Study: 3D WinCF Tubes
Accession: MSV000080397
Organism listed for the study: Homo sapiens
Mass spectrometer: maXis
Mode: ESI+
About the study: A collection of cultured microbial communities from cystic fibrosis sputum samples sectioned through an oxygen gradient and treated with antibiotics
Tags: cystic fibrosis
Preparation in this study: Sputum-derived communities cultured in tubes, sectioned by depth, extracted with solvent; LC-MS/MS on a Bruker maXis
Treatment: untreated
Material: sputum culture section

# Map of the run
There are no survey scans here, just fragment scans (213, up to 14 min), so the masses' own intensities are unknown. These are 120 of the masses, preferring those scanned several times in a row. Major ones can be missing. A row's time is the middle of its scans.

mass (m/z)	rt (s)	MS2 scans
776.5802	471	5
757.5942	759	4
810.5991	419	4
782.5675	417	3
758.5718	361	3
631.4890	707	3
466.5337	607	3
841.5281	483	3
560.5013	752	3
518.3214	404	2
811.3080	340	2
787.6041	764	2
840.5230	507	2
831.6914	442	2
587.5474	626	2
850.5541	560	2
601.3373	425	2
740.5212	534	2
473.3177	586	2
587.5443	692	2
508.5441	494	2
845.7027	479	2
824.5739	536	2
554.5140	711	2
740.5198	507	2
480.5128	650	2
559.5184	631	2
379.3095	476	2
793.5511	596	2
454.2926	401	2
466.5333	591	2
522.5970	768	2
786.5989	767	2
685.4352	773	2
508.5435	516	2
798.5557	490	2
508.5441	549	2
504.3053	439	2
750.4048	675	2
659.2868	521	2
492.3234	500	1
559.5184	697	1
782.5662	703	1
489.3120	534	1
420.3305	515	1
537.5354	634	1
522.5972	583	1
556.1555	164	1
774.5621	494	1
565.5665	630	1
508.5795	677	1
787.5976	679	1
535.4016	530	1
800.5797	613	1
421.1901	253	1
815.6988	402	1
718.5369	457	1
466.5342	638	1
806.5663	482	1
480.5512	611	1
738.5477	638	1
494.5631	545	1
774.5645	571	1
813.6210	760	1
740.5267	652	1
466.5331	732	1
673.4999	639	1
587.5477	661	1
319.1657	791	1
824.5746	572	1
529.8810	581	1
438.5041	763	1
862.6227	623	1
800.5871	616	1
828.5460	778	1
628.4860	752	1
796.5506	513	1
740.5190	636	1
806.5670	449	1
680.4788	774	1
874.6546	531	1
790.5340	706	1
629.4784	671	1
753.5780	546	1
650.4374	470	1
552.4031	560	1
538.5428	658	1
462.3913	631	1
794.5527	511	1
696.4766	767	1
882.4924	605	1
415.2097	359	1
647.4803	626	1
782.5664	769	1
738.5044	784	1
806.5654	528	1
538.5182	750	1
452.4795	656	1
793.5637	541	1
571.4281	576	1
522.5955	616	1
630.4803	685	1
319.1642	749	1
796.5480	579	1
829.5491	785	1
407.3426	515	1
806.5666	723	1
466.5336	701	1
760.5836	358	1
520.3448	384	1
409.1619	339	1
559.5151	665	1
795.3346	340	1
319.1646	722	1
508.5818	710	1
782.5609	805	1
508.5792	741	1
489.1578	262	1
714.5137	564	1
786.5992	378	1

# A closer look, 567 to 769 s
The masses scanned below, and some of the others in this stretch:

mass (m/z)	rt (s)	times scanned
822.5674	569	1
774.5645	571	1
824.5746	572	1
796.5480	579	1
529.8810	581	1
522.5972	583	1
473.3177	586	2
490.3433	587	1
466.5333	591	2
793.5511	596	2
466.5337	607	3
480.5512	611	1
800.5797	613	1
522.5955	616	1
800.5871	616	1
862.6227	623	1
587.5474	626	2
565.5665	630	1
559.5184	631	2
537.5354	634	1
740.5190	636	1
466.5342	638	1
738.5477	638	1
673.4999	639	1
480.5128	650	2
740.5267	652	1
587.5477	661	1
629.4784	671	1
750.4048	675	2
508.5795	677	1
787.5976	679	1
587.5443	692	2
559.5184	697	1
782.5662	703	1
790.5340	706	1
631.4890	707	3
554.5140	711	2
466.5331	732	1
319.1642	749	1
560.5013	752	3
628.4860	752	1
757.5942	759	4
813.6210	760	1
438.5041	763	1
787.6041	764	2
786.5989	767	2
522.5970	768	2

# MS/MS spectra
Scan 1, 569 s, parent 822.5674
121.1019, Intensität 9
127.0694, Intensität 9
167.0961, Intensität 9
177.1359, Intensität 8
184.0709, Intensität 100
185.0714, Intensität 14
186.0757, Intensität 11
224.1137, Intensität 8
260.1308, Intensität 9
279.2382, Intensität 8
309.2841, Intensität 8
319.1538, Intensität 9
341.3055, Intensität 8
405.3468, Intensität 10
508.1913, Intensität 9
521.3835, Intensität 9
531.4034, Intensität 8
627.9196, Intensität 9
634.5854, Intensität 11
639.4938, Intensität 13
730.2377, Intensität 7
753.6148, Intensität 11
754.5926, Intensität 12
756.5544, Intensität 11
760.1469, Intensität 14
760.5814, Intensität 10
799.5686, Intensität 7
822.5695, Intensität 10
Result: Ion formula probably C46H81NO9P+. Confidence 0.57.
Peak assignments: 121.1019 = C9H13+; 224.1137 = C8H18NO6+; 319.1538 = C18H23O5+; 341.3055 = C21H41O3+; 521.3835 = C31H53O6+; 531.4034 = C33H55O5+; 634.5854 = C44H76NO+; 756.5544 = C42H79NO8P+; 822.5695 = precursor

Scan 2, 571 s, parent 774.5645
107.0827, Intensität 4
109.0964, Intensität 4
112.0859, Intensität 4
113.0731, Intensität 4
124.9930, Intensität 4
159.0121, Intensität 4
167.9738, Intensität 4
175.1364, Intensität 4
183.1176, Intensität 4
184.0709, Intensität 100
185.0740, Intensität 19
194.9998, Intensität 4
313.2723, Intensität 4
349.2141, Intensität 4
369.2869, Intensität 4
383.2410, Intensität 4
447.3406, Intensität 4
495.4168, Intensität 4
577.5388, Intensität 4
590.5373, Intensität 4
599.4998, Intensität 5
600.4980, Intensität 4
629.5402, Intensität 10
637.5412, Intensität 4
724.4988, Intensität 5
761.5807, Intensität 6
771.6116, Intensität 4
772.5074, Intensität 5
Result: Ion formula probably C42H81NO9P+. Confidence 0.81.
Peak assignments: 495.4168 = C27H60O5P+; 599.4998 = C39H67O4+

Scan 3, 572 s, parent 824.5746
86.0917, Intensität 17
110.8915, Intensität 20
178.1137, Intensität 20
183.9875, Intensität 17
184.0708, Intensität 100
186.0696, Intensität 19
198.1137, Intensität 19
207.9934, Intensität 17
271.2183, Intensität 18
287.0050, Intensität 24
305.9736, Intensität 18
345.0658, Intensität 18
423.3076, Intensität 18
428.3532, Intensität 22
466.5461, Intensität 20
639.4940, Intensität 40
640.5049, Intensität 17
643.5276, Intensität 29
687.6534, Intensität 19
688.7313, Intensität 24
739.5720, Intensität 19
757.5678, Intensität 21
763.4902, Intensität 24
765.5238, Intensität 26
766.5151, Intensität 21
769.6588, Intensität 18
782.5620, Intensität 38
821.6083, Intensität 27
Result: A weak lead: PC 38:5;O, C46H82NO9P, [M+H]+. A better scan would help confirm this. Confidence 0.69.
Peak assignments: 423.3076 = C25H43O5+; 428.3532 = C28H46NO2+; 643.5276 = C41H71O5+; 757.5678 = C43H82O8P+; 782.5620 = C44H81NO8P+

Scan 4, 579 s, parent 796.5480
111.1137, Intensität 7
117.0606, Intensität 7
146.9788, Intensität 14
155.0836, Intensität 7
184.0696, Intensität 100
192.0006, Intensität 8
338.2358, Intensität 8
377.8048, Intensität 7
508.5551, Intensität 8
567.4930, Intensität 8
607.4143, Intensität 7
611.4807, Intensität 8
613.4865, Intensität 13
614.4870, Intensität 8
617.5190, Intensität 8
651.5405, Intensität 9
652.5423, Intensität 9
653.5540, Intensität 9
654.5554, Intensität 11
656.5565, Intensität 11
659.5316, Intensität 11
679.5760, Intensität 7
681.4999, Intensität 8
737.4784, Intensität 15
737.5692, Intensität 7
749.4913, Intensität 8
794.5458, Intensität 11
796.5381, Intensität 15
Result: Ion formula probably C44H79NO9P+.

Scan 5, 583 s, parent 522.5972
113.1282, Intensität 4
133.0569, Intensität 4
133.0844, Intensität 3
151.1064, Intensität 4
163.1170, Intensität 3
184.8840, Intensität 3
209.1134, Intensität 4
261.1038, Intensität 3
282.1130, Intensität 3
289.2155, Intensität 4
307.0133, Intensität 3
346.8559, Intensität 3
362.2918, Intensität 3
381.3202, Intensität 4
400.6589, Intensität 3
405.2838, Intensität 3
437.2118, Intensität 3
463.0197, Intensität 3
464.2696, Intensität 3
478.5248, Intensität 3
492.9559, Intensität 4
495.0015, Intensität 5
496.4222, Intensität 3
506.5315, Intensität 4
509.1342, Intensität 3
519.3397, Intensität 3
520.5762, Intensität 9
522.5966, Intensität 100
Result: Ion formula probably C36H76N+.

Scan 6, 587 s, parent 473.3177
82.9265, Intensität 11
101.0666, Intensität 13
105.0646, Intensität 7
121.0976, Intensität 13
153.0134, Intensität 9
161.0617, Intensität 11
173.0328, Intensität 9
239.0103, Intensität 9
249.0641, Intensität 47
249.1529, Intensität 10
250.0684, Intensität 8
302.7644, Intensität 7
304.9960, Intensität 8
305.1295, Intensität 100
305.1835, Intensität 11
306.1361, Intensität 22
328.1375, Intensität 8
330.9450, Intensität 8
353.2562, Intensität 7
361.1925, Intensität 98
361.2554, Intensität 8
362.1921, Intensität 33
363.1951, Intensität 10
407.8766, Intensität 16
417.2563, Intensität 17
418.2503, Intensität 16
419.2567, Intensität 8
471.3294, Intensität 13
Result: Ion C29H46O3P+, likely [M+H]+ of C29H45O3P; structure open. A better scan would help confirm this. Confidence 0.86.
Peak assignments: 305.1295 = C17H22O3P+; 361.1925 = C21H30O3P+; 417.2563 = C25H38O3P+
Possible structures for C29H45O3P [M+H]+ (probability): bis(2,4-ditert-butylphenyl) methyl phosphite, COP(Oc1ccc(C(C)(C)C)cc1C(C)(C)C)Oc1ccc(C(C)(C)C)cc1C(C)(C)C: 24%; CC(C)(C)c1ccc(OP(C)(=O)Oc2ccc(C(C)(C)C)cc2C(C)(C)C)c(C(C)(C)C)c1: 7%; Cc1cc(C(C)(C)C)c(OP(O)Oc2ccc(C(C)(C)C)cc2C(C)(C)C)c(C(C)(C)C)c1: 3%; none of these: 66%

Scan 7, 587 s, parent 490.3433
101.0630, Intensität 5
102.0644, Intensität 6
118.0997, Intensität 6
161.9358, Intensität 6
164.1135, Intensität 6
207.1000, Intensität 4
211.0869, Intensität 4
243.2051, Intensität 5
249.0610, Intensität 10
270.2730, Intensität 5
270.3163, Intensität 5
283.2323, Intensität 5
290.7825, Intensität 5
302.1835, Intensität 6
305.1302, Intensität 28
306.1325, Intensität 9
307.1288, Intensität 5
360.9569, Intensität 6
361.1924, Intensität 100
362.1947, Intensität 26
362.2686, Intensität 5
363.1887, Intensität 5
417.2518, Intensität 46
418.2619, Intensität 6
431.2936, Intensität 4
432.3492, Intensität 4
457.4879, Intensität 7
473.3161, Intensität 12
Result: Comes out with scan 6, and the two masses fit one molecule, C29H45O3P, as [M+H]+ there and [M+NH4]+ here. Without that clue: Ion formula probably C31H44N3O2+. Confidence 0.90.
Peak assignments: 211.0869 = C13H11N2O+; 243.2051 = C13H27N2O2+; 302.1835 = C17H24N3O2+; 361.1924 = C23H25N2O2+; 417.2518 = C27H33N2O2+; 431.2936 = C30H39O2+; 473.3161 = C31H41N2O2+

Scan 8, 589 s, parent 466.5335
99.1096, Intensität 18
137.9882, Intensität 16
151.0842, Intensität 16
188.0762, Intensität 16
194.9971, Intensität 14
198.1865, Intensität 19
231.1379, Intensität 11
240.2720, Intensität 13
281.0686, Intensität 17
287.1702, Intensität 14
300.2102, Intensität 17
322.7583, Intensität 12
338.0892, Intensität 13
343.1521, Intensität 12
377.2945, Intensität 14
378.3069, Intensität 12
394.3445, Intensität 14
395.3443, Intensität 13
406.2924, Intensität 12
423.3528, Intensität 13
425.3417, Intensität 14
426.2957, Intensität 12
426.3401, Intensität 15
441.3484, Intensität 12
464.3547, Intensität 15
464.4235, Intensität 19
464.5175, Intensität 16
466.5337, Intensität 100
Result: Ion formula probably C32H68N+. A better scan would help confirm this. Much of the strong signal is not assigned to this ion.

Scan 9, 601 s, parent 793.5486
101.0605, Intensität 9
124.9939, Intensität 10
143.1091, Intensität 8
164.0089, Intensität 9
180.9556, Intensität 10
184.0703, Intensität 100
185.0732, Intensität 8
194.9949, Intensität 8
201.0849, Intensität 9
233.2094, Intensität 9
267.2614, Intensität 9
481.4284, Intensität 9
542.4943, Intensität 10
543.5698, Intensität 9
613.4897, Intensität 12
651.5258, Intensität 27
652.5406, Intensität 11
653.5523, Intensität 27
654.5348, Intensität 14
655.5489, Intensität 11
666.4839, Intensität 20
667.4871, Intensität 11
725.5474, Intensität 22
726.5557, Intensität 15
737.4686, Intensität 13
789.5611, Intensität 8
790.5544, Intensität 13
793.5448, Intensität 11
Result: Ion formula probably C44H78N2O8P+. A better scan would help confirm this.

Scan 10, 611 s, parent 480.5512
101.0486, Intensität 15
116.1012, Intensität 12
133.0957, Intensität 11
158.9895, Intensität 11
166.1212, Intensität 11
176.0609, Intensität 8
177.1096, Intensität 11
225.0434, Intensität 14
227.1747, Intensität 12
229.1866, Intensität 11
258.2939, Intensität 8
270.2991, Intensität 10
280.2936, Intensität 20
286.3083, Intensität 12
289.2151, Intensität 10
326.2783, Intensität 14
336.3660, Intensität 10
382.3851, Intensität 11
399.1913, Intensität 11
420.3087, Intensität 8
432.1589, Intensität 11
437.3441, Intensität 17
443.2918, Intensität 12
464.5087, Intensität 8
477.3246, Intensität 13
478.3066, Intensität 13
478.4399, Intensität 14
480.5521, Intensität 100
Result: Ion formula probably C33H70N+. A better scan would help confirm this. Much of the strong signal is not assigned to this ion.

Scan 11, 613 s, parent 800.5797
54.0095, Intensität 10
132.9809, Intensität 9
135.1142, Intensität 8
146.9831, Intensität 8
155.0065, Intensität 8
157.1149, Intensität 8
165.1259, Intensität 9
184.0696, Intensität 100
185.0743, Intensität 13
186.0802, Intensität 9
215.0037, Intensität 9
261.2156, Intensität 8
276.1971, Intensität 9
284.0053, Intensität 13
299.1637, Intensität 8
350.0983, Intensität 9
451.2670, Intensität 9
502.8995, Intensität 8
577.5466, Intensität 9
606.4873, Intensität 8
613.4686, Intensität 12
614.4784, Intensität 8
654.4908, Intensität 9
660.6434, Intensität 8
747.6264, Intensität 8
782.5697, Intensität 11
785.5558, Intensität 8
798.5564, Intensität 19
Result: Ion formula probably C44H83NO9P+.

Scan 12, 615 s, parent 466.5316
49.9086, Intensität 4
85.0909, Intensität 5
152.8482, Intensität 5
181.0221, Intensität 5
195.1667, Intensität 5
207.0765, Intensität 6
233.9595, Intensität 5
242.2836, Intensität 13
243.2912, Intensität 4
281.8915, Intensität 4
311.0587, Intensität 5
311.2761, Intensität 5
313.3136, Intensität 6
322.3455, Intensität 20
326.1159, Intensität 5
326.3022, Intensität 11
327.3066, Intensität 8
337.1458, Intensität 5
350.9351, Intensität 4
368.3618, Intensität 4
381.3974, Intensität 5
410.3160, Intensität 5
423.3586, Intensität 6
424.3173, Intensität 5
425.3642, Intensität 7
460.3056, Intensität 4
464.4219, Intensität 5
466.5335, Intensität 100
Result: Ion formula probably C32H68N+. A better scan would help confirm this.

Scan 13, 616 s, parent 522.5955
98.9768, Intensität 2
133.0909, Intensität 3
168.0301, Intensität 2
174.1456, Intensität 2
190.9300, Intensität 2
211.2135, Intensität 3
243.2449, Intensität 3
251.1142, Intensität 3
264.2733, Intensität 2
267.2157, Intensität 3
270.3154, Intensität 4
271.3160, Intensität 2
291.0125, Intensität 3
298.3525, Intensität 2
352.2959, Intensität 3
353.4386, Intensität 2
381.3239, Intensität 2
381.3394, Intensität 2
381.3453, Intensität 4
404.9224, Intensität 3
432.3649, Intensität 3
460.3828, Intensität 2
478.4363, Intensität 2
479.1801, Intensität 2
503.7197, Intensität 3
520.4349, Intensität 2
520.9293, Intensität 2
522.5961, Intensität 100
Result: Ion formula probably C36H76N+. A better scan would help confirm this.

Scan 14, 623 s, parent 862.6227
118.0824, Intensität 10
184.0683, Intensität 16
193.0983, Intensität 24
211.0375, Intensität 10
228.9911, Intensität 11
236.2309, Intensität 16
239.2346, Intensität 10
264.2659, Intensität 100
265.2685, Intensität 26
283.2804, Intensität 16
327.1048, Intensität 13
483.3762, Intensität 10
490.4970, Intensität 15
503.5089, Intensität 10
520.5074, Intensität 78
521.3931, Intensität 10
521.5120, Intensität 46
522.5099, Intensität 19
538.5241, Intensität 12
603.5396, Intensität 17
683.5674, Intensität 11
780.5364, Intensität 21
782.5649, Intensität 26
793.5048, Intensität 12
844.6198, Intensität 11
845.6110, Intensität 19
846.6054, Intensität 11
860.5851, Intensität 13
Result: Probably Hex2Cer 34:1;O2, C46H87NO13, as [M+H]+. Confidence 0.86.
Peak assignments: 211.0375 = C13H7O3+; 239.2346 = C16H31O+; 264.2659 = C18H34N+; 327.1048 = C15H19O8+; 490.4970 = C33H64NO+; 520.5074 = C34H66NO2+; 782.5649 = C40H80NO13+

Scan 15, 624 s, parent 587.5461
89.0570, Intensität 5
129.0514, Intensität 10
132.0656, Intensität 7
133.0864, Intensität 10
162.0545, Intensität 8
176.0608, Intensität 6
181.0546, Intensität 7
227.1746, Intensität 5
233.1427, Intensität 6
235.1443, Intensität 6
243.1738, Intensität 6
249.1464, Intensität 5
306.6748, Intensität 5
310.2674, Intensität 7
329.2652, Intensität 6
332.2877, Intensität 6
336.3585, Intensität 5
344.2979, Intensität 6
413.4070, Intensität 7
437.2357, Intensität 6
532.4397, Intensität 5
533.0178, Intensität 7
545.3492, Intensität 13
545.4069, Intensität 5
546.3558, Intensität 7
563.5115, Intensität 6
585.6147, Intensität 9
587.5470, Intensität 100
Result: Ion formula probably C36H72N2NaO2+. Another ion of the same compound would help confirm this.

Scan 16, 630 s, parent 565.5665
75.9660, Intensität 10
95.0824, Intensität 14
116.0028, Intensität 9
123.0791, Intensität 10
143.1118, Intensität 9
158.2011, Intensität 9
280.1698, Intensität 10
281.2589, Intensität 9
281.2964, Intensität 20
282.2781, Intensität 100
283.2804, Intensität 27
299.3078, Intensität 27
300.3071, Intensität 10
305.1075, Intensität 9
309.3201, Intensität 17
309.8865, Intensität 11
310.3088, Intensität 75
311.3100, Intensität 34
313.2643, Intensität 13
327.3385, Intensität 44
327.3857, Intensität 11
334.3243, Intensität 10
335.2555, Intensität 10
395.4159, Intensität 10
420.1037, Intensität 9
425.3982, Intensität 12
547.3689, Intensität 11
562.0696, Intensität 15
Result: Ion formula probably C36H73N2O2+. Confidence 0.57.
Peak assignments: 123.0791 = C8H11O+; 281.2589 = C17H33N2O+; 281.2964 = C18H37N2+; 282.2781 = C18H36NO+; 310.3088 = C20H40NO+; 327.3385 = C20H43N2O+
Possible structures for C36H72N2O2 [M+H]+ (probability): N-[2-(hexadecanoylamino)ethyl]octadecanamide, CCCCCCCCCCCCCCCCCC(=O)NCCNC(=O)CCCCCCCCCCCCCCC: 37%; N-[4-(hexadecanoylamino)butyl]hexadecanamide, CCCCCCCCCCCCCCCC(=O)NCCCCNC(=O)CCCCCCCCCCCCCCC: 5%; none of these: 58%

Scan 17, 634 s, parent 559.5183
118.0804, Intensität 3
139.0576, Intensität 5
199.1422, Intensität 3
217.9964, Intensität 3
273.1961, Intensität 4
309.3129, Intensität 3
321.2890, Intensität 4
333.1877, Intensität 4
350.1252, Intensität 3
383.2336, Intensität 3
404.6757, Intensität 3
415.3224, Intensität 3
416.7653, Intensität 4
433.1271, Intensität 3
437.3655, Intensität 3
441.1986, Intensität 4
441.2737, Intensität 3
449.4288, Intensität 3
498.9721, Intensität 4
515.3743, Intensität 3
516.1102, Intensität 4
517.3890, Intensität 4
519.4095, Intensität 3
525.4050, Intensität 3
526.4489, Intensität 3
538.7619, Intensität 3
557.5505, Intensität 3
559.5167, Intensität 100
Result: Ion formula probably C34H68N2NaO2+. Another ion of the same compound would help confirm this.

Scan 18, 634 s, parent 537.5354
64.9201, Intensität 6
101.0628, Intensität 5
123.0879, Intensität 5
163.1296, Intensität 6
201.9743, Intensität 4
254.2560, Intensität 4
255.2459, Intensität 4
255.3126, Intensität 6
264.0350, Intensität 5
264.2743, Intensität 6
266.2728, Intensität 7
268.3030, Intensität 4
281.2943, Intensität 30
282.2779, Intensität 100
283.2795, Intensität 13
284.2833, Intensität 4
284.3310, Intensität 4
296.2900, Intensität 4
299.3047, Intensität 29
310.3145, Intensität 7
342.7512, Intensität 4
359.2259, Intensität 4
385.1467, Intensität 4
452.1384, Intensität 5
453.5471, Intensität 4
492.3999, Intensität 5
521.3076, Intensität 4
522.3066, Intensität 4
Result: Ion C34H69N2O2+, likely [M+H]+ of C34H68N2O2; structure open. Confidence 0.79.
Peak assignments: 281.2943 = C18H37N2+; 282.2779 = C18H36NO+; 299.3047 = C18H39N2O+
Possible structures for C34H68N2O2 [M+H]+ (probability): N-[2-(hexadecanoylamino)ethyl]hexadecanamide, CCCCCCCCCCCCCCCC(=O)NCCNC(=O)CCCCCCCCCCCCCCC: 38%; 2-hexyl-N-[2-(2-hexyldecanoylamino)ethyl]decanamide, CCCCCCCCC(CCCCCC)C(=O)NCCNC(=O)C(CCCCCC)CCCCCCCC: 4%; none of these: 58%

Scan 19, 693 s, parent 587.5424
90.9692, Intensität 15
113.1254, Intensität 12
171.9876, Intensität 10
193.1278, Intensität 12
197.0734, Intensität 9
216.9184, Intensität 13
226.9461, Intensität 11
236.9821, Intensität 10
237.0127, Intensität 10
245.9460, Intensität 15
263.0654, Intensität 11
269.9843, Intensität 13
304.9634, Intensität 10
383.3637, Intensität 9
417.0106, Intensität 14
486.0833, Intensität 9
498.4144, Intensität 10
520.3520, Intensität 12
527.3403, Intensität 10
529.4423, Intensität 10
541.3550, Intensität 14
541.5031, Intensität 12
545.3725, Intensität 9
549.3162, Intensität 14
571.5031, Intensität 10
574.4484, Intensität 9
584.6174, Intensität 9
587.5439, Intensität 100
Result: Composition C36H72N2NaO2+; not identified further. Another ion of the same compound would help confirm this. Much of the strong signal is not assigned to this ion.

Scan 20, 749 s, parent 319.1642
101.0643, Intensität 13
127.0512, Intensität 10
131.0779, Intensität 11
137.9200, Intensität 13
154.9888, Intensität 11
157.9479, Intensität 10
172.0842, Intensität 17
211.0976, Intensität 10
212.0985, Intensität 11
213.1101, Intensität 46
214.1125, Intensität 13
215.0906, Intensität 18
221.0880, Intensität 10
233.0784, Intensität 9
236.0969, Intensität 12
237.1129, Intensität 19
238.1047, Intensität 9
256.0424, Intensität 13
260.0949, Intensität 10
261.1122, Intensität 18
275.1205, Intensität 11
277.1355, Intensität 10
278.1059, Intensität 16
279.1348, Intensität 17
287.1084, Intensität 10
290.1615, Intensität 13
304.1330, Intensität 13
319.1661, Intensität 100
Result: Ion formula probably C20H24NaO2+. Another ion of the same compound would help confirm this. Much of the strong signal is not assigned to this ion.

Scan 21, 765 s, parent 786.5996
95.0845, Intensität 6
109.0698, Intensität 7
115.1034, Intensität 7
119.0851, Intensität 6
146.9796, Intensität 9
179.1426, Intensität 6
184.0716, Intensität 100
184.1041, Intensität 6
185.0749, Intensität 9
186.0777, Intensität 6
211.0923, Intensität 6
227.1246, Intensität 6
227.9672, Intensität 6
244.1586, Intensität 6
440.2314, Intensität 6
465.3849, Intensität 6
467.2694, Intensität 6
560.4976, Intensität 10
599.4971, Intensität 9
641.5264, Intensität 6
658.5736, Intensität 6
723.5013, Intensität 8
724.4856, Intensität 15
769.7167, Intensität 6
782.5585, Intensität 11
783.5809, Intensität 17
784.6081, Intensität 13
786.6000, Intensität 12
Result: Composition C44H85NO8P+; not identified further. Confidence 0.99. Likely class: Glycerophospholipids.
Peak assignments: 95.0845 = C7H11+; 119.0851 = C9H11+; 179.1426 = C12H19O+; 641.5264 = C38H74O5P+; 658.5736 = C42H76NO4+; 786.6000 = precursor

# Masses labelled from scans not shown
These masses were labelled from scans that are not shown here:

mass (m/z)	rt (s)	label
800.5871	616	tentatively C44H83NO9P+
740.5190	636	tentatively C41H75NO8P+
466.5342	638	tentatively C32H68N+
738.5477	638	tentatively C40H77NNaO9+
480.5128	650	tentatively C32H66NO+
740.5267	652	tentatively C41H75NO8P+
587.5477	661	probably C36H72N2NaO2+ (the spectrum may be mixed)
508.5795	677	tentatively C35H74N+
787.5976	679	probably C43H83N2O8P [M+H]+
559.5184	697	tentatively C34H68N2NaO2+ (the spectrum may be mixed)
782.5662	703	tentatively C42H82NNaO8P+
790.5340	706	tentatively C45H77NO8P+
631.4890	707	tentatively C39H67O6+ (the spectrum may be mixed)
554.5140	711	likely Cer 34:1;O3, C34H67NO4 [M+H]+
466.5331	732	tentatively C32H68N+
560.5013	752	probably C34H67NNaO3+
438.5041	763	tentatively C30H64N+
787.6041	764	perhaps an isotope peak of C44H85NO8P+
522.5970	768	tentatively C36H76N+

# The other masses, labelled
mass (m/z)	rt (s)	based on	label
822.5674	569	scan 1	tentatively C46H81NO9P+
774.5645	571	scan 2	tentatively C42H81NO9P+
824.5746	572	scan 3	tentatively PC 38:5;O, C46H82NO9P [M+H]+
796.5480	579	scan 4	tentatively C44H79NO9P+
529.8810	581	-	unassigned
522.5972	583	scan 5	tentatively C36H76N+
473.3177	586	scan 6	probably C29H45O3P [M+H]+
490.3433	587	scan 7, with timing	tentatively C31H44N3O2+, though it may just be [M+NH4]+ of the molecule that gives 473.3177 (C29H45O3P)
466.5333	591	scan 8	tentatively C32H68N+ (the spectrum may be mixed)
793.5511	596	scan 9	tentatively C44H78N2O8P+
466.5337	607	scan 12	tentatively C32H68N+
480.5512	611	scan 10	tentatively C33H70N+ (the spectrum may be mixed)
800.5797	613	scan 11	tentatively C44H83NO9P+
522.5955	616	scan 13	tentatively C36H76N+
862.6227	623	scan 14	likely Hex2Cer 34:1;O2, C46H87NO13 [M+H]+
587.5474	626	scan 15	tentatively C36H72N2NaO2+
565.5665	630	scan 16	tentatively C36H73N2O2+
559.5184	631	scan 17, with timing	probably [M+Na]+ of the molecule that gives 537.5354 (C34H68N2O2)
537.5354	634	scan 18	probably C34H68N2O2 [M+H]+
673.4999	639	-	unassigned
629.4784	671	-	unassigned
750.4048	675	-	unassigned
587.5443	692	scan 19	probably C36H72N2NaO2+ (the spectrum may be mixed)
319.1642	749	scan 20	tentatively C20H24NaO2+ (the spectrum may be mixed)
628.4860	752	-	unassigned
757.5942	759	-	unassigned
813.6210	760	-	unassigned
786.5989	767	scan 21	C44H85NO8P+

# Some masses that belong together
- At 634 s, 2 masses probably come from one molecule, C34H68N2O2: 537.5354 [M+H]+ and 559.5184 [M+Na]+.